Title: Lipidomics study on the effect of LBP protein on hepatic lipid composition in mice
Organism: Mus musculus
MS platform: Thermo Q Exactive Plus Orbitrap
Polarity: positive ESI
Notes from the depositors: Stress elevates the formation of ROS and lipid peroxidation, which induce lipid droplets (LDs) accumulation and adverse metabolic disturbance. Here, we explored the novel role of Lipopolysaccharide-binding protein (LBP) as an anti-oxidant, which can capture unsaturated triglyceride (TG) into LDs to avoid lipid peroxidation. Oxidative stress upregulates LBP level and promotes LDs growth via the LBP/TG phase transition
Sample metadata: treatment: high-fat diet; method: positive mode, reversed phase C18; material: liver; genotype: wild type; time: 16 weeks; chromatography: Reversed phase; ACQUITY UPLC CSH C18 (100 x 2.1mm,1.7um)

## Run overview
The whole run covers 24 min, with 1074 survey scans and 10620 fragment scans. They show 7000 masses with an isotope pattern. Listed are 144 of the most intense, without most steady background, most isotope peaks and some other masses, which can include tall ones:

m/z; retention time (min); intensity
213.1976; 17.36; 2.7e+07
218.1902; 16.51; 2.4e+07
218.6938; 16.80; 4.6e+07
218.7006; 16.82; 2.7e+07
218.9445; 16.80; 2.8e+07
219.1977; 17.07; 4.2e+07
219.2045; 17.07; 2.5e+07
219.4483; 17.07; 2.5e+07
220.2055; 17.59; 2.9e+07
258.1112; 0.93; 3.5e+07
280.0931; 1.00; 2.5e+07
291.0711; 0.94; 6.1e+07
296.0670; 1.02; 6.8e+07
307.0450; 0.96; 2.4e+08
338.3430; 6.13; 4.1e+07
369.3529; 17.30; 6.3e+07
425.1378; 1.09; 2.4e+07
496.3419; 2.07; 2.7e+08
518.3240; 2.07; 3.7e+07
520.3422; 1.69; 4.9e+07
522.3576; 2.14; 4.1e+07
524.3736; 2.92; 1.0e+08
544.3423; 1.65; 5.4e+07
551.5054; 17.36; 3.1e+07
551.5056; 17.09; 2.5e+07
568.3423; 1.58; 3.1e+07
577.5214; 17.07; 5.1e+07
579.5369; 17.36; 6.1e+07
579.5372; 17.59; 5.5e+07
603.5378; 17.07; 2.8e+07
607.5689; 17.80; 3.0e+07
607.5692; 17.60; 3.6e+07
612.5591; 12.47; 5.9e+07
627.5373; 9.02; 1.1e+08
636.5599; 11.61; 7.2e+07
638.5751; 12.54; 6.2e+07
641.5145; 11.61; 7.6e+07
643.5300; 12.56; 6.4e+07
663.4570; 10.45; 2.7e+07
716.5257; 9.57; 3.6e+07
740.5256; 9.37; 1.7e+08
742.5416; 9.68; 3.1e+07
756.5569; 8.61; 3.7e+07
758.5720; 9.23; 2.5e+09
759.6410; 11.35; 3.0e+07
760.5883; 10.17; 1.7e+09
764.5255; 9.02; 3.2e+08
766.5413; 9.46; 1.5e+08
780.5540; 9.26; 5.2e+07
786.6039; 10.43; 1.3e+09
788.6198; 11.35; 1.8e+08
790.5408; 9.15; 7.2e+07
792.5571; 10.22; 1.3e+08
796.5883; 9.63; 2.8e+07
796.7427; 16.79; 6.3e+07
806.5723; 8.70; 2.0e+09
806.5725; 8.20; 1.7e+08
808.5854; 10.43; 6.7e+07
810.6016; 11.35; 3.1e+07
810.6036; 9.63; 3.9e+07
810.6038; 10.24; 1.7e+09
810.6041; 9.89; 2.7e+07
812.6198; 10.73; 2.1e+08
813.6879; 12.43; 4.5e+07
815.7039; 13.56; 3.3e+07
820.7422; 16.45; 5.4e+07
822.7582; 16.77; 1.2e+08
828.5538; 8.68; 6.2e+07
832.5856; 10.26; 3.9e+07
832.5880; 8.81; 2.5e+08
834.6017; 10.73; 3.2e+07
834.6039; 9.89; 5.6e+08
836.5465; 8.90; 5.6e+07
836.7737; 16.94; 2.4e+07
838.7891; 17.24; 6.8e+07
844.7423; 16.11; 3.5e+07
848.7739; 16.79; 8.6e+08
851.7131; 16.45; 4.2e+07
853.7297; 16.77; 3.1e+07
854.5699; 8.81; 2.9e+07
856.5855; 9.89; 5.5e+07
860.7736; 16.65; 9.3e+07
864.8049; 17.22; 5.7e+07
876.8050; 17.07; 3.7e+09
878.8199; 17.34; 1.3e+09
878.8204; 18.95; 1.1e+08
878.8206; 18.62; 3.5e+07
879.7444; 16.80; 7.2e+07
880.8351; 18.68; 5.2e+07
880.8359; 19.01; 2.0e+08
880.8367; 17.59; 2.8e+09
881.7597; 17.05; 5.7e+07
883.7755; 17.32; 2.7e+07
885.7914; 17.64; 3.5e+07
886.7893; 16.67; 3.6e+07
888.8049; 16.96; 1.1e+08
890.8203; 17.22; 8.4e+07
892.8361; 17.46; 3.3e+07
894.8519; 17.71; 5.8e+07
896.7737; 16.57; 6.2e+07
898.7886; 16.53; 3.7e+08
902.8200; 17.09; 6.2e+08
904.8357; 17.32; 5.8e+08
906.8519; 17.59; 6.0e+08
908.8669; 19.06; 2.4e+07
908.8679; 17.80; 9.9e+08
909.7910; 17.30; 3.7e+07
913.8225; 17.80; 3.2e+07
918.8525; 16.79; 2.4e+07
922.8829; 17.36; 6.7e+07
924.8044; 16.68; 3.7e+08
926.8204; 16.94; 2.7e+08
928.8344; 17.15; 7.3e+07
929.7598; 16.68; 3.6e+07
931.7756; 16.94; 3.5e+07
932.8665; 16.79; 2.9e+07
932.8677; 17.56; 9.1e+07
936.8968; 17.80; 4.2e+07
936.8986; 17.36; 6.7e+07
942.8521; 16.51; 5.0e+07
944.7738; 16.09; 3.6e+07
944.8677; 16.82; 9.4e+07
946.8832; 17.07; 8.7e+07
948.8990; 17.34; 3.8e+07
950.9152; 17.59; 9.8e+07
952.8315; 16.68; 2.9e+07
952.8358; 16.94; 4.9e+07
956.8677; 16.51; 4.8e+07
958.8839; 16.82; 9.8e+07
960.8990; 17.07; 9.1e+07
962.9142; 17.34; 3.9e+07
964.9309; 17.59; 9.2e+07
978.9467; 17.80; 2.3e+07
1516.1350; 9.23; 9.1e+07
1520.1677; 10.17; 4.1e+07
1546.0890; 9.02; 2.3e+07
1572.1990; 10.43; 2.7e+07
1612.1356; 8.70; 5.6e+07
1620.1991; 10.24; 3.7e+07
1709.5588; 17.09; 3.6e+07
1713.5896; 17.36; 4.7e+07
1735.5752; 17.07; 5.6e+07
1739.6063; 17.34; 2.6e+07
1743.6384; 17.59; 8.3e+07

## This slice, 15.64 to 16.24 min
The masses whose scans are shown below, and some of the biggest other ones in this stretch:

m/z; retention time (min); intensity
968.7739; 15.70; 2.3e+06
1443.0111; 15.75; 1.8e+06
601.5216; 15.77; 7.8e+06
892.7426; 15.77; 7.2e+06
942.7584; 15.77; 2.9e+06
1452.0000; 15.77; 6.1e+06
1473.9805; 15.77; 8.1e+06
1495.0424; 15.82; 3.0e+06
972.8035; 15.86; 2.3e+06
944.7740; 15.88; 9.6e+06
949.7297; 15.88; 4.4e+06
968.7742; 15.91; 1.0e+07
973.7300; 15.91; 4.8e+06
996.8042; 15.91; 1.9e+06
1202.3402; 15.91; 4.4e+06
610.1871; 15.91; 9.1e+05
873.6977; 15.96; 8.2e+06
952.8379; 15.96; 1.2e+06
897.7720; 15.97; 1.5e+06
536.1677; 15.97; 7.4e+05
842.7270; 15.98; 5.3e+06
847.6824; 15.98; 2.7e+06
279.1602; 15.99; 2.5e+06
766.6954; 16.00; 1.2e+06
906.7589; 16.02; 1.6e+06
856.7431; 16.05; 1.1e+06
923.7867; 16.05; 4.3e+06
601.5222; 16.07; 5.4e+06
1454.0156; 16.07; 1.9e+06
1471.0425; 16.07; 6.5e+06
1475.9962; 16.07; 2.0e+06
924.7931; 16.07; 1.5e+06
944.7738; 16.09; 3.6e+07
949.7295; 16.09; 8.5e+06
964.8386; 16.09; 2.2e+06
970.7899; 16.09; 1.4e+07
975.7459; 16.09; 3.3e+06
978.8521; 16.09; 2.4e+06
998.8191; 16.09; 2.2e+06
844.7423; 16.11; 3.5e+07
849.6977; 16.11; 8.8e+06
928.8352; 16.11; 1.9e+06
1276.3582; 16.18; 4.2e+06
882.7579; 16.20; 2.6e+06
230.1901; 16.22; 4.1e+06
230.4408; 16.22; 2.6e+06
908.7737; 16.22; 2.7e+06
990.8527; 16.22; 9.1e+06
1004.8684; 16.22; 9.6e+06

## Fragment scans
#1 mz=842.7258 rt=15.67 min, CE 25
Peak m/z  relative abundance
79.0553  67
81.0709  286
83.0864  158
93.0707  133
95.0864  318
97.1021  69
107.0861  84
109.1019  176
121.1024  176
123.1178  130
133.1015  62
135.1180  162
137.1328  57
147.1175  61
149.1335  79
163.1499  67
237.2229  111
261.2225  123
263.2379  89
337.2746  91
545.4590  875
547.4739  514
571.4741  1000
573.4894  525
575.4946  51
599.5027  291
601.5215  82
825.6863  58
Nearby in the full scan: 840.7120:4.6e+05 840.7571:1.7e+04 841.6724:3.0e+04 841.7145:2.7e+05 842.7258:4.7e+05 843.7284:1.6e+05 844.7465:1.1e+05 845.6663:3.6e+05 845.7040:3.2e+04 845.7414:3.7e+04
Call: Level 3: TG 50:5 | C53H92O6 | [M+NH4]+. Sum composition; the individual chains are not resolved.
Peak formulas, by exact mass:
545.4590 C35H61O4+
261.2225 C18H29O+
237.2229 C16H29O+
163.1499 C12H19+
149.1335 C11H17+
147.1175 C11H15+
137.1328 C10H17+
135.1180 C10H15+
133.1015 C10H13+
123.1178 C9H15+
121.1024 C9H13+
109.1019 C8H13+
107.0861 C8H11+
97.1021 C7H13+
95.0864 C7H11+
93.0707 C7H9+
83.0864 C6H11+
81.0709 C6H9+
79.0553 C6H7+

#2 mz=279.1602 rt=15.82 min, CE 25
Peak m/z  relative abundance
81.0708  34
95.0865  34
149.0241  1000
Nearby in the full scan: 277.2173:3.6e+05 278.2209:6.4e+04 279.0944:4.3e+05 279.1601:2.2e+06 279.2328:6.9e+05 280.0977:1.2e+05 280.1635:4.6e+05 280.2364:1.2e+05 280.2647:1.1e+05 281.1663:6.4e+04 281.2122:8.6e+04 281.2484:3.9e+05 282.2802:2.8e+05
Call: Ion C16H23O4+, likely [M+H]+ of C16H22O4; structure open. Confidence 0.98.
Peak formulas, by exact mass:
149.0241 C8H5O3+

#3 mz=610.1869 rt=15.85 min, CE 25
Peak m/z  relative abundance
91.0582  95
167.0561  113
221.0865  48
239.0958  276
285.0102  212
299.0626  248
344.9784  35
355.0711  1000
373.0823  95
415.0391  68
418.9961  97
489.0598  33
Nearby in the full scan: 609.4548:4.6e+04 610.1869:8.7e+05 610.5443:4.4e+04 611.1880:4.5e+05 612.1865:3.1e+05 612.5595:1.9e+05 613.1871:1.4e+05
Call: Likely siloxane background ion. Confidence 0.95.

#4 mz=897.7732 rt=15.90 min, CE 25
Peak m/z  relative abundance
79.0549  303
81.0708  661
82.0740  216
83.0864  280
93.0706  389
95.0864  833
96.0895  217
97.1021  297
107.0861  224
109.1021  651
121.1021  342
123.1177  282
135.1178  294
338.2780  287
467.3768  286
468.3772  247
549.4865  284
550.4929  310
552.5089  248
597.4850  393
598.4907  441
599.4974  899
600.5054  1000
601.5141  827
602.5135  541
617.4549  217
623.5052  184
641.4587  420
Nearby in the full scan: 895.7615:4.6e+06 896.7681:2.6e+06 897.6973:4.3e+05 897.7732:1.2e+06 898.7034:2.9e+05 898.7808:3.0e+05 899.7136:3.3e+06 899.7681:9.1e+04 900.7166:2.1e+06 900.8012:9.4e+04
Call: Composition C57H102NO6+; not identified further. Confidence 0.94. Likely class: Glycerolipids. The selected precursor is its M+1 isotope peak.

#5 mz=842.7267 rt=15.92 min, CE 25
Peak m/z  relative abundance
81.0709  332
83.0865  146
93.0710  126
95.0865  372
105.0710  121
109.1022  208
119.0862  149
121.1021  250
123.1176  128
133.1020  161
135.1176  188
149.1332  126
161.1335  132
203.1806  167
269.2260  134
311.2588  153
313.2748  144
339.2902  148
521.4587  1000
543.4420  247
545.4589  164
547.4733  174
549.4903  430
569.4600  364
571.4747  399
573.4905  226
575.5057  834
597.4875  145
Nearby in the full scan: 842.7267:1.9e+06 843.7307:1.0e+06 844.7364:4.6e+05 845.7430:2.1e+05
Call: Lipid: TG 50:5 (C53H92O6, [M+NH4]+). Sum composition; the individual chains are not resolved.
Peak formulas, by exact mass:
573.4905 C37H65O4+
571.4747 C37H63O4+
569.4600 C37H61O4+
549.4903 C35H65O4+
203.1806 C15H23+
161.1335 C12H17+
149.1332 C11H17+
135.1176 C10H15+
133.1020 C10H13+
123.1176 C9H15+
121.1021 C9H13+
119.0862 C9H11+
109.1022 C8H13+
105.0710 C8H9+
95.0865 C7H11+
93.0710 C7H9+
83.0865 C6H11+
81.0709 C6H9+

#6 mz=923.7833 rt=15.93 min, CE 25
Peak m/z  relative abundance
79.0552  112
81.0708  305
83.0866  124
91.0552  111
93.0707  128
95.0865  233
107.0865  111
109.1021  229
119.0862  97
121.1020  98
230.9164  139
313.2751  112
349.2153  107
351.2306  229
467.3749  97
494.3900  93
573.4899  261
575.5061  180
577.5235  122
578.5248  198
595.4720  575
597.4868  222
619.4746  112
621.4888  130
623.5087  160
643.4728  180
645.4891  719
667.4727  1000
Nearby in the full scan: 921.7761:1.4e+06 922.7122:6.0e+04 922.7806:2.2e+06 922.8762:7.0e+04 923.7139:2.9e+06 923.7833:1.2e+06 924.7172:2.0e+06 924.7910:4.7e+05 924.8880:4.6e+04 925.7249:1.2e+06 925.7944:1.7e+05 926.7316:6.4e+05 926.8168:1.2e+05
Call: Composition C58H103N2O6+; not identified further. Another ion of the same compound would help confirm this. Confidence 0.96. The spectrum may be mixed.
Peak formulas, by exact mass:
645.4891 C38H65N2O6+
643.4728 C38H63N2O6+
623.5087 C41H67O4+
621.4888 C36H65N2O6+
619.4746 C36H63N2O6+
597.4868 C34H65N2O6+
595.4720 C34H63N2O6+
577.5235 C37H69O4+
573.4899 C32H65N2O6+
351.2306 C19H31N2O4+
349.2153 C19H29N2O4+
121.1020 C9H13+
119.0862 C9H11+
109.1021 C8H13+
107.0865 C8H11+
95.0865 C7H11+
93.0707 C7H9+
91.0552 C7H7+
83.0866 C6H11+
81.0708 C6H9+
79.0552 C6H7+

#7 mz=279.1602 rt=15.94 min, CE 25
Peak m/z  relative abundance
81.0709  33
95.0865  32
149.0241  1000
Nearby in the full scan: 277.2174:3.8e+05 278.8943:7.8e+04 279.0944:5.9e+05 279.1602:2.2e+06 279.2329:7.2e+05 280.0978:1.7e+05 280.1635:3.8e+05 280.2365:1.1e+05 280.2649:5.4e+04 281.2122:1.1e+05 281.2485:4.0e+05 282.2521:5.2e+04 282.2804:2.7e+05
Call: Ion C16H23O4+, likely [M+H]+ of C16H22O4; structure open. Confidence 0.98.
Peak formulas, by exact mass:
149.0241 C8H5O3+

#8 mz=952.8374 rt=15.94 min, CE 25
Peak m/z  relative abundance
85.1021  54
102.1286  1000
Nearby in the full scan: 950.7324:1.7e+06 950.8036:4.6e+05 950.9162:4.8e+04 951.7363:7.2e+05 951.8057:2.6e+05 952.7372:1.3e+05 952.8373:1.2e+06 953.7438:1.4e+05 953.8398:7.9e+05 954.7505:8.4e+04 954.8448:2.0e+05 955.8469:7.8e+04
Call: Ion formula probably C61H110NO6+. Confidence 0.69.
Peak formulas, by exact mass:
85.1021 C6H13+

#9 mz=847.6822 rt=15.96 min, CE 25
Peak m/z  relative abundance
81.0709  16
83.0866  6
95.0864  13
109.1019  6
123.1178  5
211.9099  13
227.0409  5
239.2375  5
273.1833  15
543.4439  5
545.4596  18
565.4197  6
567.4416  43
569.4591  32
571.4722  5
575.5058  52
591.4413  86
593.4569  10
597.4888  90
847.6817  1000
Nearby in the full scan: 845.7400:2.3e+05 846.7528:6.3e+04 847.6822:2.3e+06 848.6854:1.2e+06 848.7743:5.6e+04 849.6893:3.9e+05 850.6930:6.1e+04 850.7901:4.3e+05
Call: This mass peaks at the same time as that of scan 1, and the two masses fit one molecule, C53H92O6, as [M+NH4]+ there and [M+Na]+ here. That would make the ion C53H92NaO6+.
Peak formulas, by exact mass:
847.6817 C53H92NaO6+ (precursor)
597.4888 C37H66NaO4+
593.4569 C37H62NaO4+
591.4413 C37H60NaO4+
575.5058 C35H68NaO4+
567.4416 C35H60NaO4+
123.1178 C9H15+
109.1019 C8H13+
95.0864 C7H11+
83.0866 C6H11+
81.0709 C6H9+

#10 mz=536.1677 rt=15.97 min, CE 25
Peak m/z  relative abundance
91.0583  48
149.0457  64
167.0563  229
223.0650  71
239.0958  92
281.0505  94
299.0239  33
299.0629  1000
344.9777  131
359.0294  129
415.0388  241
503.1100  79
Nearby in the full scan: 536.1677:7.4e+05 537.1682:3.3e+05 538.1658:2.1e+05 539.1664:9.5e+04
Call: Likely siloxane background ion. Confidence 0.95.

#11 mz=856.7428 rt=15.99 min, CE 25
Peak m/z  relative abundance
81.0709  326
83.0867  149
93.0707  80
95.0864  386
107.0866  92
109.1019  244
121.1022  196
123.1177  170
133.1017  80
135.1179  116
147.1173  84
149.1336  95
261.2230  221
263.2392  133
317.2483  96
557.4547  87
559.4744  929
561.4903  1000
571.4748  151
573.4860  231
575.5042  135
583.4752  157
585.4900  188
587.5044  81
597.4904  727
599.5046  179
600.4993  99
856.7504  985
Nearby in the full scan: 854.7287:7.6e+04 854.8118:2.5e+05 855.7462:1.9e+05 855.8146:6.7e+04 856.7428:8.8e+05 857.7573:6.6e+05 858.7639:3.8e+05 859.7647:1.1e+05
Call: [M+NH4]+ of TG 51:5, C54H94O6 (rule-based lipid annotation).
Peak formulas, by exact mass:
856.7504 C54H98NO6+ (precursor)
583.4752 C38H63O4+
571.4748 C37H63O4+
561.4903 C36H65O4+
263.2392 C18H31O+
261.2230 C18H29O+
149.1336 C11H17+
147.1173 C11H15+
135.1179 C10H15+
133.1017 C10H13+
123.1177 C9H15+
121.1022 C9H13+
109.1019 C8H13+
107.0866 C8H11+
95.0864 C7H11+
93.0707 C7H9+
83.0867 C6H11+
81.0709 C6H9+

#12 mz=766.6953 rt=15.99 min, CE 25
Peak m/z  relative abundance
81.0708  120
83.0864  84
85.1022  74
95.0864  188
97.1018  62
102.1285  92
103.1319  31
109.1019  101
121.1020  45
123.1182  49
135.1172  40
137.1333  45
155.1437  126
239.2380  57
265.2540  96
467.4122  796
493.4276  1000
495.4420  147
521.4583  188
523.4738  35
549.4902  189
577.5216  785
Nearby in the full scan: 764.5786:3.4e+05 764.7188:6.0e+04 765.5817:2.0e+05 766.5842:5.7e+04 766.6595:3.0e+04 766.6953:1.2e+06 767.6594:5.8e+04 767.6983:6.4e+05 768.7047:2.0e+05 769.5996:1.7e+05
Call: triacylglycerol; TG 44:1; C47H88O6; [M+NH4]+.
Peak formulas, by exact mass:
493.4276 C31H57O4+
467.4122 C29H55O4+
265.2540 C18H33O+
239.2380 C16H31O+
155.1437 C10H19O+
137.1333 C10H17+
123.1182 C9H15+
121.1020 C9H13+
109.1019 C8H13+
102.1285 C6H16N+
97.1018 C7H13+
95.0864 C7H11+
85.1022 C6H13+
83.0864 C6H11+
81.0708 C6H9+

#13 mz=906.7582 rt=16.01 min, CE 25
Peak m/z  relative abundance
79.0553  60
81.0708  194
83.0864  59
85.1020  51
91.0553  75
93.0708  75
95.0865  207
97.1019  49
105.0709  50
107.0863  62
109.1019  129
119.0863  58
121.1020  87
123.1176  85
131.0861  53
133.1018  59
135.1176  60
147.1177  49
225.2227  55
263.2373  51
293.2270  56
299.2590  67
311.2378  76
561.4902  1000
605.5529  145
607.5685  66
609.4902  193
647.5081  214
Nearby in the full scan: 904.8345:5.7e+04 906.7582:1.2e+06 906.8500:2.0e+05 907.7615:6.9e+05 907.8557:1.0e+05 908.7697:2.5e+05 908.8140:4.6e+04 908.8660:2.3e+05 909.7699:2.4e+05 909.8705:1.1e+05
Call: Lipid: TG 55:8 (C58H96O6, [M+NH4]+). Only the total of carbons and double bonds is known.
Peak formulas, by exact mass:
647.5081 C43H67O4+
225.2227 C15H29O+
147.1177 C11H15+
135.1176 C10H15+
133.1018 C10H13+
131.0861 C10H11+
123.1176 C9H15+
121.1020 C9H13+
119.0863 C9H11+
109.1019 C8H13+
107.0863 C8H11+
105.0709 C8H9+
97.1019 C7H13+
95.0865 C7H11+
93.0708 C7H9+
91.0553 C7H7+
85.1020 C6H13+
83.0864 C6H11+
81.0708 C6H9+
79.0553 C6H7+

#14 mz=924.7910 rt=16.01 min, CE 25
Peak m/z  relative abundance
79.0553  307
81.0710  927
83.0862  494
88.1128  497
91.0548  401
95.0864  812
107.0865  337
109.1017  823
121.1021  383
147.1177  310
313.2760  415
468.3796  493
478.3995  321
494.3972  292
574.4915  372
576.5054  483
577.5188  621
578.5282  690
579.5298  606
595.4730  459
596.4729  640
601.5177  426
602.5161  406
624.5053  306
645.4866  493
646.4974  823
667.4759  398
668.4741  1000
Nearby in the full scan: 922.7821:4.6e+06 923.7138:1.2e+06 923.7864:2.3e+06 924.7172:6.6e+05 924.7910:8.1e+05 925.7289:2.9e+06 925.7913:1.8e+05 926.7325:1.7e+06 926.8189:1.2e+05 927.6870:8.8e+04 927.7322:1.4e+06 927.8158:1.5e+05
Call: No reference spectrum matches. No confident formula. Fragments with one fitting formula: 147.1177 C11H15+, 121.1021 C9H13+, 109.1017 C8H13+, 107.0865 C8H11+, 95.0864 C7H11+, 91.0548 C7H7+, 88.1128 C5H14N+, 83.0862 C6H11+, 81.0710 C6H9+, 79.0553 C6H7+. Often a marker: 91.0548 (benzyl or tropylium); isomers are possible.

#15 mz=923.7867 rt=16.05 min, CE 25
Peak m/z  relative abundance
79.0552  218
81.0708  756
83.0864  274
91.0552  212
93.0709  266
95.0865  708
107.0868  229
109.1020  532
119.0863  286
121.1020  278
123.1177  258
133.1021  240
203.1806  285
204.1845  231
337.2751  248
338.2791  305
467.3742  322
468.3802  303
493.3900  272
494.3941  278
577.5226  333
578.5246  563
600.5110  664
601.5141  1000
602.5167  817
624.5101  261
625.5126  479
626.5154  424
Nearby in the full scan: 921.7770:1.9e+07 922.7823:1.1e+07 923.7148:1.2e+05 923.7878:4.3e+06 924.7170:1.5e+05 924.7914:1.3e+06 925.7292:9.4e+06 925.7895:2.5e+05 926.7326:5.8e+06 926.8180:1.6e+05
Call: Ion formula probably C58H103N2O6+. Another ion of the same compound would help confirm this. Confidence 0.52.
Peak formulas, by exact mass:
625.5126 C40H67NO4+•
624.5101 C36H68N2O6+•
577.5226 C37H69O4+
494.3941 C37H50+•
468.3802 C35H48+•
203.1806 C15H23+
133.1021 C10H13+
123.1177 C9H15+
121.1020 C9H13+
119.0863 C9H11+
109.1020 C8H13+
107.0868 C8H11+
95.0865 C7H11+
93.0709 C7H9+
91.0552 C7H7+
83.0864 C6H11+
81.0708 C6H9+
79.0552 C6H7+

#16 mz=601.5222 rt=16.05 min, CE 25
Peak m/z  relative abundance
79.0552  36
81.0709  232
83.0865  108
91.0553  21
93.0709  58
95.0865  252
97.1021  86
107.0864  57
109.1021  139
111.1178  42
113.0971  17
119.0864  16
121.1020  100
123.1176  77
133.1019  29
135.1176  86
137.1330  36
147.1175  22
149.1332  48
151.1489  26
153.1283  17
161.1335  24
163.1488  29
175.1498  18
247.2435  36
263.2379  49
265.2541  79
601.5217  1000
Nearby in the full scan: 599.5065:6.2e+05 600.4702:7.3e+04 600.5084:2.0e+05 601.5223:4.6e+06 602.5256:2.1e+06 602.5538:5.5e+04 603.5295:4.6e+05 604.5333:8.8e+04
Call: Composition C39H69O4+; not identified further. Confidence 1.00.
Peak formulas, by exact mass:
601.5217 C39H69O4+ (precursor)
265.2541 C18H33O+
247.2435 C18H31+
175.1498 C13H19+
163.1488 C12H19+
161.1335 C12H17+
153.1283 C10H17O+
151.1489 C11H19+
149.1332 C11H17+
147.1175 C11H15+
137.1330 C10H17+
135.1176 C10H15+
133.1019 C10H13+
123.1176 C9H15+
121.1020 C9H13+
119.0864 C9H11+
113.0971 C7H13O+
111.1178 C8H15+
109.1021 C8H13+
107.0864 C8H11+
97.1021 C7H13+
95.0865 C7H11+
93.0709 C7H9+
91.0553 C7H7+
83.0865 C6H11+
81.0709 C6H9+
79.0552 C6H7+

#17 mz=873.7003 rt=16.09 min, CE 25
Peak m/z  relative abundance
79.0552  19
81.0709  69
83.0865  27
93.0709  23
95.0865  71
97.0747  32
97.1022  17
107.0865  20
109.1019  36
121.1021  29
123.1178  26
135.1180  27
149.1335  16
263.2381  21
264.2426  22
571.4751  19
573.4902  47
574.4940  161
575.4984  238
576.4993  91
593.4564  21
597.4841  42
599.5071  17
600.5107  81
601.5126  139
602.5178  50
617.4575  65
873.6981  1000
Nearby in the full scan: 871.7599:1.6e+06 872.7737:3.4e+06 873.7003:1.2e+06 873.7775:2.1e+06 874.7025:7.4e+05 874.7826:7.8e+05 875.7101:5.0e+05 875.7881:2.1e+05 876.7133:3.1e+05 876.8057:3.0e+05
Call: Composition C55H94NaO6+; not identified further. A better scan would help confirm this. The spectrum may be mixed.

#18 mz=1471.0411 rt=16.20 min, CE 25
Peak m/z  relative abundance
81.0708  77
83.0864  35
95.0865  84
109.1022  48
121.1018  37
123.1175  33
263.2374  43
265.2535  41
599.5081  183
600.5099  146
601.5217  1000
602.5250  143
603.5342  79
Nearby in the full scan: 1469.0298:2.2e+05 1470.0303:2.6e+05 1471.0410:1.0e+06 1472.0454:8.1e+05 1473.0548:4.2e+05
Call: Composition C81H150NO17P2+; not identified further. Some main peaks are unassigned, so the spectrum may be mixed.

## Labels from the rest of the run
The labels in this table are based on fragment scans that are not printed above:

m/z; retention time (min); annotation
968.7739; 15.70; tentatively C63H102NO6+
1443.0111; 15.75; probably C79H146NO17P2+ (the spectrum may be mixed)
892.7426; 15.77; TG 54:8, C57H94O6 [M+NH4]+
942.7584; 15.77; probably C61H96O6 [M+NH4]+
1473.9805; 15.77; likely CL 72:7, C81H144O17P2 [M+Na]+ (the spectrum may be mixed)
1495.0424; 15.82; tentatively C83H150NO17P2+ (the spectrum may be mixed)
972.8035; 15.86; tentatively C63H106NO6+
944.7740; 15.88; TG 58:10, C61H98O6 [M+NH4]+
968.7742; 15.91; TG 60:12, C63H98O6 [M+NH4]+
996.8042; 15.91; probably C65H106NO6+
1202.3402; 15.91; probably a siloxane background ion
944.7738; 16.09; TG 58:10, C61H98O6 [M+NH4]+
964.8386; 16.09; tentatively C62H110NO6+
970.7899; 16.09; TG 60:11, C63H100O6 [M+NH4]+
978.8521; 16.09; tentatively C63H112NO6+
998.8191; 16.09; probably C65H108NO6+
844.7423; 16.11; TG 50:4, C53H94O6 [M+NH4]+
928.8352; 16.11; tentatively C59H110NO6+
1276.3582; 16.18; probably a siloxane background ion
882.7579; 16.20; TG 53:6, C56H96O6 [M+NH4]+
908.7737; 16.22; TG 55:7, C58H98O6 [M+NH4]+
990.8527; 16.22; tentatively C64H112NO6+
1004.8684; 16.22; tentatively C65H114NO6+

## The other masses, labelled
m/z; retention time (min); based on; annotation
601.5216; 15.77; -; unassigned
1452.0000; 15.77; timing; probably [M+H]+ of the molecule that gives 1473.9805 (likely CL 72:7)
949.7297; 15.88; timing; probably [M+Na]+ of the molecule that gives 944.7740 (TG 58:10)
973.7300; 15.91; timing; probably [M+Na]+ of the molecule that gives 968.7742 (TG 60:12)
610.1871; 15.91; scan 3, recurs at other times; probably a siloxane background ion (perhaps background, or a peak's tail)
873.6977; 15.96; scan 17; probably C55H94NaO6+ (the spectrum may be mixed)
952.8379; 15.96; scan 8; tentatively C61H110NO6+
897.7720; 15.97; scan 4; perhaps an isotope peak of C57H102NO6+
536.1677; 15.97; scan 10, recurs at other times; probably a siloxane background ion (perhaps background, or a peak's tail)
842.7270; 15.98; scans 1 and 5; TG 50:5, C53H92O6 [M+NH4]+
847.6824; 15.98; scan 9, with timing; probably [M+Na]+ of the molecule that gives 842.7270 (TG 50:5)
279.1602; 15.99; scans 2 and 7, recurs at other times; probably C16H22O4 [M+H]+ (perhaps background, or a peak's tail)
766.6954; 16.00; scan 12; TG 44:1, C47H88O6 [M+NH4]+
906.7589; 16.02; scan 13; TG 55:8, C58H96O6 [M+NH4]+
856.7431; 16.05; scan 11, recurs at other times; TG 51:5, C54H94O6 [M+NH4]+ (perhaps background, or a peak's tail)
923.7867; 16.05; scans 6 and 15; probably C58H103N2O6+ (the spectrum may be mixed)
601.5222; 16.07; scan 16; C39H69O4+
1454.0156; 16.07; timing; probably [M+H]+ of the molecule that gives 1471.0425 (C81H146O17P2)
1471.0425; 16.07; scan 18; probably C81H150NO17P2+ (the spectrum may be mixed), which with 1454.0156 and 1475.9962 fits [M+NH4]+ of C81H146O17P2
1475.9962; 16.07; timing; probably [M+Na]+ of the molecule that gives 1471.0425 (C81H146O17P2)
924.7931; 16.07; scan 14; unassigned
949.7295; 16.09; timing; probably [M+Na]+ of the molecule that gives 944.7738 (TG 58:10)
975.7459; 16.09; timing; probably [M+Na]+ of the molecule that gives 970.7899 (TG 60:11)
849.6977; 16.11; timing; probably [M+Na]+ of the molecule that gives 844.7423 (TG 50:4)
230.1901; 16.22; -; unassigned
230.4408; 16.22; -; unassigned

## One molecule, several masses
- At 15.77 min, 2 masses probably come from one molecule, likely CL 72:7 (C81H144O17P2): 1473.9805 [M+Na]+ and 1452.0000 [M+H]+.
- At 15.88 min, 2 masses probably come from one molecule, TG 58:10 (C61H98O6): 944.7740 [M+NH4]+ and 949.7297 [M+Na]+.
- At 15.91 min, 2 masses probably come from one molecule, TG 60:12 (C63H98O6): 968.7742 [M+NH4]+ and 973.7300 [M+Na]+.
- At 15.98 min, 2 masses probably come from one molecule, TG 50:5 (C53H92O6): 842.7270 [M+NH4]+ and 847.6824 [M+Na]+.
- At 16.07 min, 3 masses probably come from one molecule, C81H146O17P2: 1471.0425 [M+NH4]+, 1454.0156 [M+H]+ and 1475.9962 [M+Na]+.
- At 16.09 min, 2 masses probably come from one molecule, TG 58:10 (C61H98O6): 944.7738 [M+NH4]+ and 949.7295 [M+Na]+.
- At 16.09 min, 2 masses probably come from one molecule, TG 60:11 (C63H100O6): 970.7899 [M+NH4]+ and 975.7459 [M+Na]+.
- At 16.11 min, 2 masses probably come from one molecule, TG 50:4 (C53H94O6): 844.7423 [M+NH4]+ and 849.6977 [M+Na]+.